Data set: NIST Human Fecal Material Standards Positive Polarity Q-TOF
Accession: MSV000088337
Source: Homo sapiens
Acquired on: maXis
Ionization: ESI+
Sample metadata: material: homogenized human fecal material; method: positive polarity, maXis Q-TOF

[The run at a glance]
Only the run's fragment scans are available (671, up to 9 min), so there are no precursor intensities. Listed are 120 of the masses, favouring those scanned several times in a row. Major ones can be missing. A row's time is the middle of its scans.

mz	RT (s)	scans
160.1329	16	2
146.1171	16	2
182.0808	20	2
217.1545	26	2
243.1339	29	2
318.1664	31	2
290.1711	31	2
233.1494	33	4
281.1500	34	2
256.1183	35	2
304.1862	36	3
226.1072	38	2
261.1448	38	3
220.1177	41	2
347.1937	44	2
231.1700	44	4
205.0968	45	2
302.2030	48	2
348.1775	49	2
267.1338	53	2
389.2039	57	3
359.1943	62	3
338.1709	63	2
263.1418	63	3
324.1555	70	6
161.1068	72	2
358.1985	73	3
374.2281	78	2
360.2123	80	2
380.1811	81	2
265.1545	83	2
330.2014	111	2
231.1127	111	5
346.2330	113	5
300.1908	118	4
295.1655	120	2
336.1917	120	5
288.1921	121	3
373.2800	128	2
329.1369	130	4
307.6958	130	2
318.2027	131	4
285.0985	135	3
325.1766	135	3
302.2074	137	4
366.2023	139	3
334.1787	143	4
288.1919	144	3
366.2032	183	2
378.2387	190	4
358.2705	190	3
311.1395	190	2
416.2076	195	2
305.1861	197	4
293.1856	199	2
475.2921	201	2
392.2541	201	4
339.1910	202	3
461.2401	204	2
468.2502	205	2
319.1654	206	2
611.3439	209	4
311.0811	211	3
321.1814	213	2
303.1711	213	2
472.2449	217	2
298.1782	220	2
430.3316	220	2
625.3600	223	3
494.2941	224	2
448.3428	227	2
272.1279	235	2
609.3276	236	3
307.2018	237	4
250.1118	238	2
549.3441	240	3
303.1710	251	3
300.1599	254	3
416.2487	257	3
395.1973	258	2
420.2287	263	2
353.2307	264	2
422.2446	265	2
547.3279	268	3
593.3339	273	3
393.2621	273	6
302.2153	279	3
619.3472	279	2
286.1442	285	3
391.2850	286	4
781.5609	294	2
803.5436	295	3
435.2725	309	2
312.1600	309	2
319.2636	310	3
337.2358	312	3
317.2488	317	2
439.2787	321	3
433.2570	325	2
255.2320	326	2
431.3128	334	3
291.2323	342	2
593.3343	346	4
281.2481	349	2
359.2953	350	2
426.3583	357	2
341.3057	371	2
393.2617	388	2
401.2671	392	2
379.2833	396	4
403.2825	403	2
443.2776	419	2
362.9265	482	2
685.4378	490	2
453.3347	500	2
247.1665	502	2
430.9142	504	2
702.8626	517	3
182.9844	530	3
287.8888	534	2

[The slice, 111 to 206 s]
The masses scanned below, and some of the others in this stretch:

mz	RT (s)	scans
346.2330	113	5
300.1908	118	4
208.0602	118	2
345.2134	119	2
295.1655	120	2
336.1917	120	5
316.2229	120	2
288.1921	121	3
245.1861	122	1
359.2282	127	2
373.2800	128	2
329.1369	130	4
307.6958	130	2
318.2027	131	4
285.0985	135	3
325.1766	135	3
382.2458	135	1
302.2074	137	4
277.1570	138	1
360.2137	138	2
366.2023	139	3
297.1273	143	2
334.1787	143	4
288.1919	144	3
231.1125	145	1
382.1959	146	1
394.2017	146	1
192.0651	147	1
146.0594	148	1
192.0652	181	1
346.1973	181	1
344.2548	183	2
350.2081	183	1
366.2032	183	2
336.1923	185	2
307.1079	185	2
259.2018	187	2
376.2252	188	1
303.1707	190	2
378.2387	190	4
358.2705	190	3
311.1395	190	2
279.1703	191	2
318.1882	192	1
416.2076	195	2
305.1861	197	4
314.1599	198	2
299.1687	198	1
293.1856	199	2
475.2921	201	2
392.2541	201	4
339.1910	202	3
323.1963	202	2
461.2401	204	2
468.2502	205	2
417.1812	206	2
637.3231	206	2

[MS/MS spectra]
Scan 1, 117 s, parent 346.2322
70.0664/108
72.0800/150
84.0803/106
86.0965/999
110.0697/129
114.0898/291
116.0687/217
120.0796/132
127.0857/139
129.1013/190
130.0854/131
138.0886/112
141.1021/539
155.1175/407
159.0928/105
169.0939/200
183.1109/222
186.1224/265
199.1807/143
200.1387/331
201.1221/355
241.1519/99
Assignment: Ion C16H32N3O5+, likely [M+H]+ of C16H31N3O5; structure open.
Peaks: 241.1519: C12H21N2O3+; 201.1221: C9H17N2O3+; 200.1387: C9H18N3O2+; 199.1807: C11H23N2O+; 186.1224: C8H16N3O2+; 183.1109: C9H15N2O2+; 155.1175: C8H15N2O+; 141.1021: C7H13N2O+; 130.0854: C6H12NO2+; 129.1013: C6H13N2O+; 127.0857: C6H11N2O+; 114.0898: C6H12NO+; 110.0697: C5H8N3+; 86.0965: C5H12N+; 84.0803: C5H10N+; 72.0800: C4H10N+

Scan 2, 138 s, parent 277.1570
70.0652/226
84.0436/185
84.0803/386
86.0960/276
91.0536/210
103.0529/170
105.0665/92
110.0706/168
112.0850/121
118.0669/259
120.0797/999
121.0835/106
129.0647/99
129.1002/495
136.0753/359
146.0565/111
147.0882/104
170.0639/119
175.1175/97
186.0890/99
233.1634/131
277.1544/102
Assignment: Low-mass fragments fit 129.0647 C5H9N2O2+, 91.0536 C7H7+, 86.0960 C5H12N+, 84.0803 C5H10N+, 84.0436 C4H6NO+, 70.0652 C4H8N+. Often a marker: 91.0536 (benzyl or tropylium), 86.0960 (leucine or isoleucine immonium), 84.0803 (lysine or pipecolate immonium); isomers are possible. No formula scored well. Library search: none.

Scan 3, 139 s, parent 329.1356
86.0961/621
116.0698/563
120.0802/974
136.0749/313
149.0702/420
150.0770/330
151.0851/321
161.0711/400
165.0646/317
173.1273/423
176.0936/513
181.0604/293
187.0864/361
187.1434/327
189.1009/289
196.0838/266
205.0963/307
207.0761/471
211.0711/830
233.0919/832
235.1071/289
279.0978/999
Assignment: Likely calcium adduct ion: CaC10H27NO8+.

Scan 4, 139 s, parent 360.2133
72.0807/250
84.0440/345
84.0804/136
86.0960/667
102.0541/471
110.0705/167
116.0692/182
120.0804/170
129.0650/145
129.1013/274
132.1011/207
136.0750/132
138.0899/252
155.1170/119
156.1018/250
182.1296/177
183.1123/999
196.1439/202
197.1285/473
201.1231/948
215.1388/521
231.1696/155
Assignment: [M+H]+ of C16H29N3O6; a weak lead is Glu-Val-Leu, CC(C)CC(NC(=O)C(NC(=O)C(N)CCC(=O)O)C(C)C)C(=O)O or something close to it.
Peaks: 231.1696: C11H23N2O3+; 215.1388: C10H19N2O3+; 201.1231: C9H17N2O3+; 197.1285: C10H17N2O2+; 196.1439: C10H18N3O+; 183.1123: C9H15N2O2+; 156.1018: C8H14NO2+; 155.1170: C8H15N2O+; 138.0899: C8H12NO+; 136.0750: C8H10NO+; 132.1011: C6H14NO2+; 129.1013: C6H13N2O+; 129.0650: C5H9N2O2+; 116.0692: C5H10NO2+; 110.0705: C5H8N3+; 102.0541: C4H8NO2+; 86.0960: C5H12N+; 84.0804: C5H10N+; 84.0440: C4H6NO+; 72.0807: C4H10N+
Chance of each structure for C16H29N3O6 [M+H]+: Glu-Val-Leu, CC(C)CC(NC(=O)C(NC(=O)C(N)CCC(=O)O)C(C)C)C(=O)O, p=0.11; Glu-Leu-Val, CC(C)CC(NC(=O)C(N)CCC(=O)O)C(=O)NC(C(=O)O)C(C)C, p=0.09; Glu-Val-Ile, CCC(C)C(NC(=O)C(NC(=O)C(N)CCC(=O)O)C(C)C)C(=O)O, p=0.04; Glu-Ile-Val, CCC(C)C(NC(=O)C(N)CCC(=O)O)C(=O)NC(C(=O)O)C(C)C, p=0.04; something else, p=0.72

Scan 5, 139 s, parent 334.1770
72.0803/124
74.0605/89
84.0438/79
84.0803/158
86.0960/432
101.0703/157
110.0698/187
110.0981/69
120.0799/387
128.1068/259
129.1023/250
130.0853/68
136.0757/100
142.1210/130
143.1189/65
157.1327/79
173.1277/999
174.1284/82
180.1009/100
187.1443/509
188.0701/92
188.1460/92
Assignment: Ion formula probably C14H28N3O4S+. This scan alone may not settle the call.
Peaks: 187.1443: C9H19N2O2+; 180.1009: C10H14NO2+; 173.1277: C8H17N2O2+; 157.1327: C8H17N2O+; 142.1210: C8H16NO+; 136.0757: C8H10NO+; 130.0853: C6H12NO2+; 129.1023: C6H13N2O+; 128.1068: C7H14NO+; 110.0698: C5H8N3+; 101.0703: C4H9N2O+; 86.0960: C5H12N+; 84.0803: C5H10N+; 84.0438: C4H6NO+; 74.0605: C3H8NO+; 72.0803: C4H10N+

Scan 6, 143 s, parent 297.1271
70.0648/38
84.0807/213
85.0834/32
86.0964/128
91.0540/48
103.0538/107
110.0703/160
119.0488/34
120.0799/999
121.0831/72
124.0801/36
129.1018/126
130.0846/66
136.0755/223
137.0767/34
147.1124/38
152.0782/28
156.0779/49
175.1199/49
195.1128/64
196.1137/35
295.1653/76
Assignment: [M+H]+ of C14H20N2O3S; a weak lead is H-Phe-Met-OH, CSCCC(NC(=O)C(N)Cc1ccccc1)C(=O)O or something close to it. Class: Carboxylic acids and derivatives.
Peaks: 195.1128: C10H15N2O2+; 136.0755: C8H10NO+; 130.0846: C6H12NO2+; 129.1018: C6H13N2O+; 103.0538: C8H7+; 91.0540: C7H7+; 86.0964: C5H12N+; 84.0807: C5H10N+

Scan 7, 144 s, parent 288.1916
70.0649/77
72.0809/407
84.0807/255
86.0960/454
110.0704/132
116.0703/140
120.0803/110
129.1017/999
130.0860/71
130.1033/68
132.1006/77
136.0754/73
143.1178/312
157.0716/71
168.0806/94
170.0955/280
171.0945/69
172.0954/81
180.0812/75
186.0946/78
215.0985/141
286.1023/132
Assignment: Ion C13H26N3O4+, likely [M+H]+ of C13H25N3O4; structure open.
Peaks: 172.0954: C8H14NO3+; 170.0955: C12H12N+; 143.1178: C7H15N2O+; 136.0754: C8H10NO+; 132.1006: C6H14NO2+; 130.0860: C6H12NO2+; 129.1017: C6H13N2O+; 116.0703: C5H10NO2+; 110.0704: C5H8N3+; 86.0960: C5H12N+; 84.0807: C5H10N+; 72.0809: C4H10N+; 70.0649: C4H8N+

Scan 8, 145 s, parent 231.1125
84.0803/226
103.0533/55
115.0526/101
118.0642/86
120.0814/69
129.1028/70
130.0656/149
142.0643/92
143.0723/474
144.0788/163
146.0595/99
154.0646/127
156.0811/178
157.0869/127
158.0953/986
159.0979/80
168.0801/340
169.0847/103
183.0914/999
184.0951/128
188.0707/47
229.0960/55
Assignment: [M+H]+ of C13H14N2O2, probably Tetrahydroharman-3-carboxylic acid, CC1NC(C(=O)O)Cc2c1[nH]c1ccccc21.
Peaks: 188.0707: C11H10NO2+ (loss of C2H5N); 183.0914: C12H11N2+ (loss of CH4O2); 168.0801: C12H10N+ (loss of CH5NO2); 158.0953: C11H12N+ (loss of C2H3NO2); 157.0869: C11H11N+•; 156.0811: C11H10N+ (loss of C2H5NO2); 154.0646: C11H8N+ (loss of C2H7NO2); 146.0595: C9H8NO+ (loss of C4H7NO); 143.0723: C10H9N+•; 142.0643: C10H8N+ (loss of C3H7NO2); 130.0656: C9H8N+ indolylmethyl (quinolinium); 118.0642: C8H8N+; 103.0533: C8H7+; 84.0803: C5H10N+
Chance of each structure for C13H14N2O2 [M+H]+: Tetrahydroharman-3-carboxylic acid, CC1NC(C(=O)O)Cc2c1[nH]c1ccccc21, p=0.74; CC1NCC(C(=O)O)c2c1[nH]c1ccccc21, p=0.07; something else, p=0.19

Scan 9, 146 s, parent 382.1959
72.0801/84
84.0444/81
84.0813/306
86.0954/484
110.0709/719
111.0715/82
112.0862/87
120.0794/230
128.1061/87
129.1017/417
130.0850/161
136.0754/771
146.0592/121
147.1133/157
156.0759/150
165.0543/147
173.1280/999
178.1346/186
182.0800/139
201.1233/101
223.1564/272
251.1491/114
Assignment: [M+H]+ of C18H27N3O6; a weak lead is Leu-Tyr-Ser, CC(C)CC(N)C(=O)NC(Cc1ccc(O)cc1)C(=O)NC(CO)C(=O)O or something close to it.
Peaks: 251.1491: C11H23O6+; 223.1564: C13H21NO2+•; 201.1233: C9H17N2O3+; 182.0800: C9H12NO3+; 178.1346: C12H18O+•; 173.1280: C8H17N2O2+; 165.0543: C9H9O3+; 156.0759: C6H10N3O2+; 147.1133: C6H15N2O2+; 146.0592: C9H8NO+; 136.0754: C8H10NO+; 130.0850: C6H12NO2+; 129.1017: C6H13N2O+; 128.1061: C7H14NO+; 112.0862: C5H10N3+; 110.0709: C5H8N3+; 86.0954: C5H12N+; 84.0813: C5H10N+; 84.0444: C4H6NO+; 72.0801: C4H10N+

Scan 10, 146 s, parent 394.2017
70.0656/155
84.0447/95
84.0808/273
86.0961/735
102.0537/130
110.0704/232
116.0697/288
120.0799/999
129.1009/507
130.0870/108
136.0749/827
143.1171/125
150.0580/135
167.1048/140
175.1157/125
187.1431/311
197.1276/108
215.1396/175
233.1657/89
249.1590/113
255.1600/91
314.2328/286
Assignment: Neutral losses: HPO3 to 314.2328. Low-mass fragments fit 116.0697 C5H10NO2+, 102.0537 C4H8NO2+, 86.0961 C5H12N+, 84.0808 C5H10N+, 84.0447 C4H6NO+, 70.0656 C4H8N+. Often a marker: 86.0961 (leucine or isoleucine immonium), 84.0808 (lysine or pipecolate immonium), 70.0656 (proline immonium); isomers are possible. No formula scored well. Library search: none.

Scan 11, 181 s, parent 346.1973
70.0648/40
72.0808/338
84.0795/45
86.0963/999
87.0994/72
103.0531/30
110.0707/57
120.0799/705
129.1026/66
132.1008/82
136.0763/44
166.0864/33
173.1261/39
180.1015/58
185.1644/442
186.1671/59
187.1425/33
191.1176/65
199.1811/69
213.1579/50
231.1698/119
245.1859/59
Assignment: Ion C15H28N3O6+, likely [M+H]+ of C15H27N3O6; structure open.
Peaks: 245.1859: C12H25N2O3+; 231.1698: C11H23N2O3+; 213.1579: C11H21N2O2+; 185.1644: C10H21N2O+; 180.1015: C10H14NO2+; 132.1008: C6H14NO2+; 129.1026: C6H13N2O+; 110.0707: C5H8N3+; 86.0963: C5H12N+; 84.0795: C5H10N+; 72.0808: C4H10N+

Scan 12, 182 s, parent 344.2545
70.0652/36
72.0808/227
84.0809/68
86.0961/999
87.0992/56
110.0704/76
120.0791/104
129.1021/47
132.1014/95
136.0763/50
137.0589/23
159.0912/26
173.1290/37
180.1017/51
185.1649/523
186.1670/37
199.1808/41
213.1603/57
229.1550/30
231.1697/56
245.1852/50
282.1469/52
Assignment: Ion C17H34N3O4+, likely [M+H]+ of C17H33N3O4; structure open. Class: Polypeptides.
Peaks: 245.1852: C12H25N2O3+ (loss of C5H9NO); 231.1697: C11H23N2O3+; 213.1603: C11H21N2O2+; 199.1808: C11H23N2O+; 185.1649: C10H21N2O+; 180.1017: C10H14NO2+; 132.1014: C6H14NO2+; 129.1021: C6H13N2O+; 110.0704: C5H8N3+; 86.0961: C5H12N+; 84.0809: C5H10N+; 72.0808: C4H10N+
Chance of each structure for C17H33N3O4 [M+H]+: Val-Ile-Ile, CCC(C)C(NC(=O)C(NC(=O)C(N)C(C)C)C(C)CC)C(=O)O, p=0.06; Val-Ile-Leu, CCC(C)C(NC(=O)C(N)C(C)C)C(=O)NC(CC(C)C)C(=O)O, p=0.04; Val-Leu-Ile, CCC(C)C(NC(=O)C(CC(C)C)NC(=O)C(N)C(C)C)C(=O)O, p=0.03; something else, p=0.87

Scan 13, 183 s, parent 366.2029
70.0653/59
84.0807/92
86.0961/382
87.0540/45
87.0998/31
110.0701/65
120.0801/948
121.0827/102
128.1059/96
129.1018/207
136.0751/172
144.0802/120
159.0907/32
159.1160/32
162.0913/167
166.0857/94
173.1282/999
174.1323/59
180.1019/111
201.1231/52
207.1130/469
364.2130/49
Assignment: [M+H]+ of C18H27N3O5; a weak lead is Leu-Phe-Ser, CC(C)CC(N)C(=O)NC(Cc1ccccc1)C(=O)NC(CO)C(=O)O or something close to it. Class: Polypeptides. This scan alone may not settle the call.
Peaks: 207.1130: C11H15N2O2+; 201.1231: C9H17N2O3+; 180.1019: C10H14NO2+; 173.1282: C8H17N2O2+; 166.0857: C9H12NO2+; 162.0913: C10H12NO+; 144.0802: C10H10N+; 136.0751: C8H10NO+; 129.1018: C6H13N2O+; 128.1059: C7H14NO+; 110.0701: C5H8N3+; 87.0540: C3H7N2O+; 86.0961: C5H12N+; 84.0807: C5H10N+; 70.0653: C4H8N+

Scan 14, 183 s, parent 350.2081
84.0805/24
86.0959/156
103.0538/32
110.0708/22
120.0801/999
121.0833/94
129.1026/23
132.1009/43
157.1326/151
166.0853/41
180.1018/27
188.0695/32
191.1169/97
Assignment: Ion C18H28N3O4+, likely [M+H]+ of C18H27N3O4; structure open.
Peaks: 191.1169: C11H15N2O+; 166.0853: C9H12NO2+; 157.1326: C8H17N2O+; 132.1009: C6H14NO2+; 86.0959: C5H12N+
Chance of each structure for C18H27N3O4 [M+H]+: Phe-Ala-Ile, CCC(C)C(NC(=O)C(C)NC(=O)C(N)Cc1ccccc1)C(=O)O, p=0.10; Ala-Phe-Leu, CC(C)CC(NC(=O)C(Cc1ccccc1)NC(=O)C(C)N)C(=O)O, p=0.05; something else, p=0.85

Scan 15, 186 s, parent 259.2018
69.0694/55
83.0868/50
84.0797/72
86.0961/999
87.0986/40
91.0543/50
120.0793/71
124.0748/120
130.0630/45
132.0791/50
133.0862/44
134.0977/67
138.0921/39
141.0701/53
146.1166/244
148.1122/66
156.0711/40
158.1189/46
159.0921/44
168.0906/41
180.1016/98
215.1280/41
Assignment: Ion C13H27N2O3+, likely [M+H]+ of C13H26N2O3; structure open. Class: Carboxylic acids and derivatives. This scan alone may not settle the call.
Peaks: 148.1122: C10H14N+; 146.1166: C7H16NO2+; 141.0701: C11H9+; 132.0791: C9H10N+; 124.0748: C7H10NO+; 91.0543: C7H7+; 86.0961: C5H12N+; 84.0797: C5H10N+; 69.0694: C5H9+

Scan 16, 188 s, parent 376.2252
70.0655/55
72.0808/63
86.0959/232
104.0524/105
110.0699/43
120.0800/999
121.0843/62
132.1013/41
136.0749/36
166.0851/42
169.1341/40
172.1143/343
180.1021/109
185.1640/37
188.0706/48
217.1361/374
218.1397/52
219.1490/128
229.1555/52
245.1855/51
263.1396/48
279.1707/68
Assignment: Low-mass fragments fit 86.0959 C5H12N+, 72.0808 C4H10N+, 70.0655 C4H8N+. Often a marker: 86.0959 (leucine or isoleucine immonium); isomers are possible. No formula scored well. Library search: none.

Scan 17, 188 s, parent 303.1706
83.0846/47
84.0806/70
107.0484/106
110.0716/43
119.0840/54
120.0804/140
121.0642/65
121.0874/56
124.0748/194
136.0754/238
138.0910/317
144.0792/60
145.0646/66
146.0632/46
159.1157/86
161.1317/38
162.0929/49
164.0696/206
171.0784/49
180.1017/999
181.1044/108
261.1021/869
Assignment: Ion C17H23N2O3+, likely [M+H]+ of C17H22N2O3; structure open. This scan alone may not settle the call.
Peaks: 180.1017: C10H14NO2+; 164.0696: C9H10NO2+; 159.1157: C12H15+; 145.0646: C10H9O+; 144.0792: C10H10N+; 138.0910: C8H12NO+; 136.0754: C8H10NO+; 124.0748: C7H10NO+; 121.0642: C8H9O+; 119.0840: C9H11+; 107.0484: C7H7O+; 84.0806: C5H10N+; 83.0846: C6H11+

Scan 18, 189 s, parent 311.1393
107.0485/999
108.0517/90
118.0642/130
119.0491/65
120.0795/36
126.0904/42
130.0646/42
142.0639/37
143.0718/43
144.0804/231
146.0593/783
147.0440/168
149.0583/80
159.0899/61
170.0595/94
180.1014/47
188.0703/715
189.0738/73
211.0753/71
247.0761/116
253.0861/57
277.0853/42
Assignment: [M+H]+ of C18H18N2O3; a weak lead is O=C(O)C(Cc1c[nH]c2ccccc12)NCc1ccc(O)cc1 or something close to it.
Peaks: 253.0861: C16H13O3+ (loss of C2H6N2); 211.0753: C14H11O2+; 188.0703: C11H10NO2+; 180.1014: C10H14NO2+; 170.0595: C11H8NO+; 159.0899: C10H11N2+; 149.0583: C9H9O2+; 147.0440: C9H7O2+; 146.0593: C9H8NO+; 144.0804: C10H10N+; 130.0646: C9H8N+; 126.0904: C7H12NO+; 119.0491: C8H7O+; 118.0642: C8H8N+; 107.0485: C7H7O+
Chance of each structure for C18H18N2O3 [M+H]+: O=C(O)C(Cc1c[nH]c2ccccc12)NCc1ccc(O)cc1, p=0.09; O=C(O)C(Cc1c[nH]c2ccccc12)NCc1ccccc1O, p=0.09; something else, p=0.82

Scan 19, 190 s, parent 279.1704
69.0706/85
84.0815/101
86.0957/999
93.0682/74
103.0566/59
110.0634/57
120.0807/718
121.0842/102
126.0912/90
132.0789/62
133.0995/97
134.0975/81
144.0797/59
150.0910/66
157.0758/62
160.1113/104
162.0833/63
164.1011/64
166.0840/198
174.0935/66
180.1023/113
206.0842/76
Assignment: [M+H]+ of C15H22N2O3; a weak lead is H-Leu-Phe-OH, CC(C)CC(N)C(=O)NC(Cc1ccccc1)C(=O)O or something close to it. Class: Carboxylic acids and derivatives.
Peaks: 180.1023: C10H14NO2+ (loss of C5H9NO); 160.1113: C11H14N+; 150.0910: C9H12NO+; 144.0797: C10H10N+; 133.0995: C10H13+; 126.0912: C7H12NO+; 86.0957: C5H12N+; 84.0815: C5H10N+; 69.0706: C5H9+
Chance of each structure for C15H22N2O3 [M+H]+: H-Leu-Phe-OH, CC(C)CC(N)C(=O)NC(Cc1ccccc1)C(=O)O, p=0.31; H-Ile-Phe, CCC(C)C(N)C(=O)NC(Cc1ccccc1)C(=O)O, p=0.28; something else, p=0.41

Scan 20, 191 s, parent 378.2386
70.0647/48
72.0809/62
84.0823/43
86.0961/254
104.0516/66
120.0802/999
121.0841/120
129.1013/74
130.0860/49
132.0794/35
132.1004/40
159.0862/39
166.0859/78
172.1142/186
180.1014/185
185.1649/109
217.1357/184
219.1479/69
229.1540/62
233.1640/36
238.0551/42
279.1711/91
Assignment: Ion C20H32N3O4+, likely [M+H]+ of C20H31N3O4; structure open.
Peaks: 229.1540: C11H21N2O3+; 219.1479: C13H19N2O+; 185.1649: C10H21N2O+; 180.1014: C10H14NO2+; 166.0859: C9H12NO2+; 132.1004: C6H14NO2+; 130.0860: C6H12NO2+; 129.1013: C6H13N2O+; 86.0961: C5H12N+; 72.0809: C4H10N+; 70.0647: C4H8N+
Chance of each structure for C20H31N3O4 [M+H]+: Phe-Val-Ile, CCC(C)C(NC(=O)C(NC(=O)C(N)Cc1ccccc1)C(C)C)C(=O)O, p=0.05; Phe-Leu-Val, CC(C)CC(NC(=O)C(N)Cc1ccccc1)C(=O)NC(C(=O)O)C(C)C, p=0.05; Phe-Ile-Val, CCC(C)C(NC(=O)C(N)Cc1ccccc1)C(=O)NC(C(=O)O)C(C)C, p=0.04; something else, p=0.86

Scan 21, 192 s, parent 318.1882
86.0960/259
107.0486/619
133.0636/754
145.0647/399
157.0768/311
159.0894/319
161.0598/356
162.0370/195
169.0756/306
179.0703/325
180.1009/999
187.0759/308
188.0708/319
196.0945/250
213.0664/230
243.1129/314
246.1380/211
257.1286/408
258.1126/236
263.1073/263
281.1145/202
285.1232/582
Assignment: Likely calcium adduct ion: CaC16H28N3O+.

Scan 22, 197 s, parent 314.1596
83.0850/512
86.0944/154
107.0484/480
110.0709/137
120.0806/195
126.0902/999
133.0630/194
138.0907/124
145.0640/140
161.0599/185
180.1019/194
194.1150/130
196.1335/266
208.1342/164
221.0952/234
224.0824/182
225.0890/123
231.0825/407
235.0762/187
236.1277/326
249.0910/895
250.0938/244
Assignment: Low-mass fragments fit 83.0850 C6H11+. No formula scored well. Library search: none.

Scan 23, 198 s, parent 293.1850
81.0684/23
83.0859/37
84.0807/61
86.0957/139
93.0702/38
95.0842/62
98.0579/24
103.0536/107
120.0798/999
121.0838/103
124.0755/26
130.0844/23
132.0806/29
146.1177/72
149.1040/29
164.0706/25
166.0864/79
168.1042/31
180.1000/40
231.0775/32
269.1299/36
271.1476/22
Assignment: Ion C16H25N2O3+, likely [M+H]+ of C16H24N2O3; structure open. Class: Carboxylic acids and derivatives.
Peaks: 180.1000: C10H14NO2+; 166.0864: C9H12NO2+; 146.1177: C7H16NO2+; 103.0536: C8H7+; 95.0842: C7H11+; 86.0957: C5H12N+; 84.0807: C5H10N+
Chance of each structure for C16H24N2O3 [M+H]+: COC(=O)C(Cc1ccccc1)NC(=O)C(N)CC(C)C, p=0.06; 2-(7-aminoheptanoylamino)-3-phenylpropanoic acid, NCCCCCCC(=O)NC(Cc1ccccc1)C(=O)O, p=0.04; COC(=O)C(CC(C)C)NC(=O)C(N)Cc1ccccc1, p=0.04; something else, p=0.86

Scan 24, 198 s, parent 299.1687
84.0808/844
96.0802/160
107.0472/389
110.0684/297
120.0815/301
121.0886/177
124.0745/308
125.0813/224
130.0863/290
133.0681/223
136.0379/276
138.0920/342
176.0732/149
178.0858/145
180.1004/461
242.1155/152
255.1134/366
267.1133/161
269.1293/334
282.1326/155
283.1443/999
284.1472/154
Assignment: Low-mass fragments fit 130.0863 C6H12NO2+, 96.0802 C6H10N+, 84.0808 C5H10N+. Often a marker: 84.0808 (lysine or pipecolate immonium); isomers are possible. No formula scored well. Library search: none.

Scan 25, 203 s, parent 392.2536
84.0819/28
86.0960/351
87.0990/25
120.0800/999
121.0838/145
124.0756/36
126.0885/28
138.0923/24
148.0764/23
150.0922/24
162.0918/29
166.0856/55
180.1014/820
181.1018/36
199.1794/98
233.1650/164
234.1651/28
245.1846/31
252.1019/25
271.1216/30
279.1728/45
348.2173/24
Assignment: [M+H]+ of C21H33N3O4; a weak lead is Leu-Ile-Phe, CCC(C)C(NC(=O)C(N)CC(C)C)C(=O)NC(Cc1ccccc1)C(=O)O or something close to it.
Peaks: 279.1728: C20H23O+; 233.1650: C14H21N2O+; 199.1794: C11H23N2O+; 180.1014: C10H14NO2+; 166.0856: C9H12NO2+; 86.0960: C5H12N+

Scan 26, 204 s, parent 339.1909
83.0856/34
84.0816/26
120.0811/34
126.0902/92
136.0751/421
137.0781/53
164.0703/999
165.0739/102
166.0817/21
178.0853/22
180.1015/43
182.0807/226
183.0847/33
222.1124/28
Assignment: Formula candidates: C17H27N2O5+, score 0.36. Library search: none.

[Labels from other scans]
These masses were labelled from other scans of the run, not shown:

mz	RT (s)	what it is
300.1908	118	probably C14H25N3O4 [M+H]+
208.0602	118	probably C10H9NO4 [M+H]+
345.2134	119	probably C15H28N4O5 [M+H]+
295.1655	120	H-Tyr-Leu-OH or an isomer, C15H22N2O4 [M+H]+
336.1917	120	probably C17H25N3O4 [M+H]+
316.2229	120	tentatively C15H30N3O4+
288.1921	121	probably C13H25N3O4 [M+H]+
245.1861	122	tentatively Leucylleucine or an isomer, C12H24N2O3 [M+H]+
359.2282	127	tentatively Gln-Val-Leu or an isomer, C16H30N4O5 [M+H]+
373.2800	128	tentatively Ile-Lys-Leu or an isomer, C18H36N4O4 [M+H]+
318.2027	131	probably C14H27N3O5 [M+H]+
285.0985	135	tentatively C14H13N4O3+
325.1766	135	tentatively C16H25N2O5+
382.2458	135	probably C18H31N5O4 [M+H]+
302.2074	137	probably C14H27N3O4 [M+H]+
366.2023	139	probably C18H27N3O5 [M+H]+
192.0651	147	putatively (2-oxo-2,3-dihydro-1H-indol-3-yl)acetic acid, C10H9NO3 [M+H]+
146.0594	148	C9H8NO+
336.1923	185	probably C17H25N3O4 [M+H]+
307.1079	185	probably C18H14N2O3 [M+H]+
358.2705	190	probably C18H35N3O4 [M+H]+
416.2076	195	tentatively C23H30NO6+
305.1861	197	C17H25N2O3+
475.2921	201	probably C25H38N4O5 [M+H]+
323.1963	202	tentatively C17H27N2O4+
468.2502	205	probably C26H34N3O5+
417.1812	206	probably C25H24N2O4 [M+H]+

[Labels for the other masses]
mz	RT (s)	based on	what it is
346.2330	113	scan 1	probably C16H31N3O5 [M+H]+
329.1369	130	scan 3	probably a calcium adduct ion
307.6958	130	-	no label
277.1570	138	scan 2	no label
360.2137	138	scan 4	tentatively Glu-Val-Leu or an isomer, C16H29N3O6 [M+H]+
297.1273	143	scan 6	tentatively H-Phe-Met-OH or an isomer, C14H20N2O3S [M+H]+
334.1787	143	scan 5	tentatively C14H28N3O4S+
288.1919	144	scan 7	probably C13H25N3O4 [M+H]+
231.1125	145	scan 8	likely Tetrahydroharman-3-carboxylic acid, C13H14N2O2 [M+H]+
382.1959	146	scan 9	tentatively Leu-Tyr-Ser or an isomer, C18H27N3O6 [M+H]+
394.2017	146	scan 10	no label
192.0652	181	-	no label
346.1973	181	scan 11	probably C15H27N3O6 [M+H]+
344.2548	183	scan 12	probably C17H33N3O4 [M+H]+
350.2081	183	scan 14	probably C18H27N3O4 [M+H]+
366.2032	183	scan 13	tentatively Leu-Phe-Ser or an isomer, C18H27N3O5 [M+H]+
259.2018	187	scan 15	probably C13H26N2O3 [M+H]+
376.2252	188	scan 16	no label
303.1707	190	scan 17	probably C17H22N2O3 [M+H]+
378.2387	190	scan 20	probably C20H31N3O4 [M+H]+
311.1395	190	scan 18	tentatively O=C(O)C(Cc1c[nH]c2ccccc12)NCc1ccc(O)cc1 or an isomer, C18H18N2O3 [M+H]+
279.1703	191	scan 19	tentatively H-Leu-Phe-OH or an isomer, C15H22N2O3 [M+H]+
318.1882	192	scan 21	probably a calcium adduct ion
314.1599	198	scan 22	no label
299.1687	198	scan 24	no label
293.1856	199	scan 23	probably C16H24N2O3 [M+H]+
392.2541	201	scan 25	tentatively Leu-Ile-Phe or an isomer, C21H33N3O4 [M+H]+
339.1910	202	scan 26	no label
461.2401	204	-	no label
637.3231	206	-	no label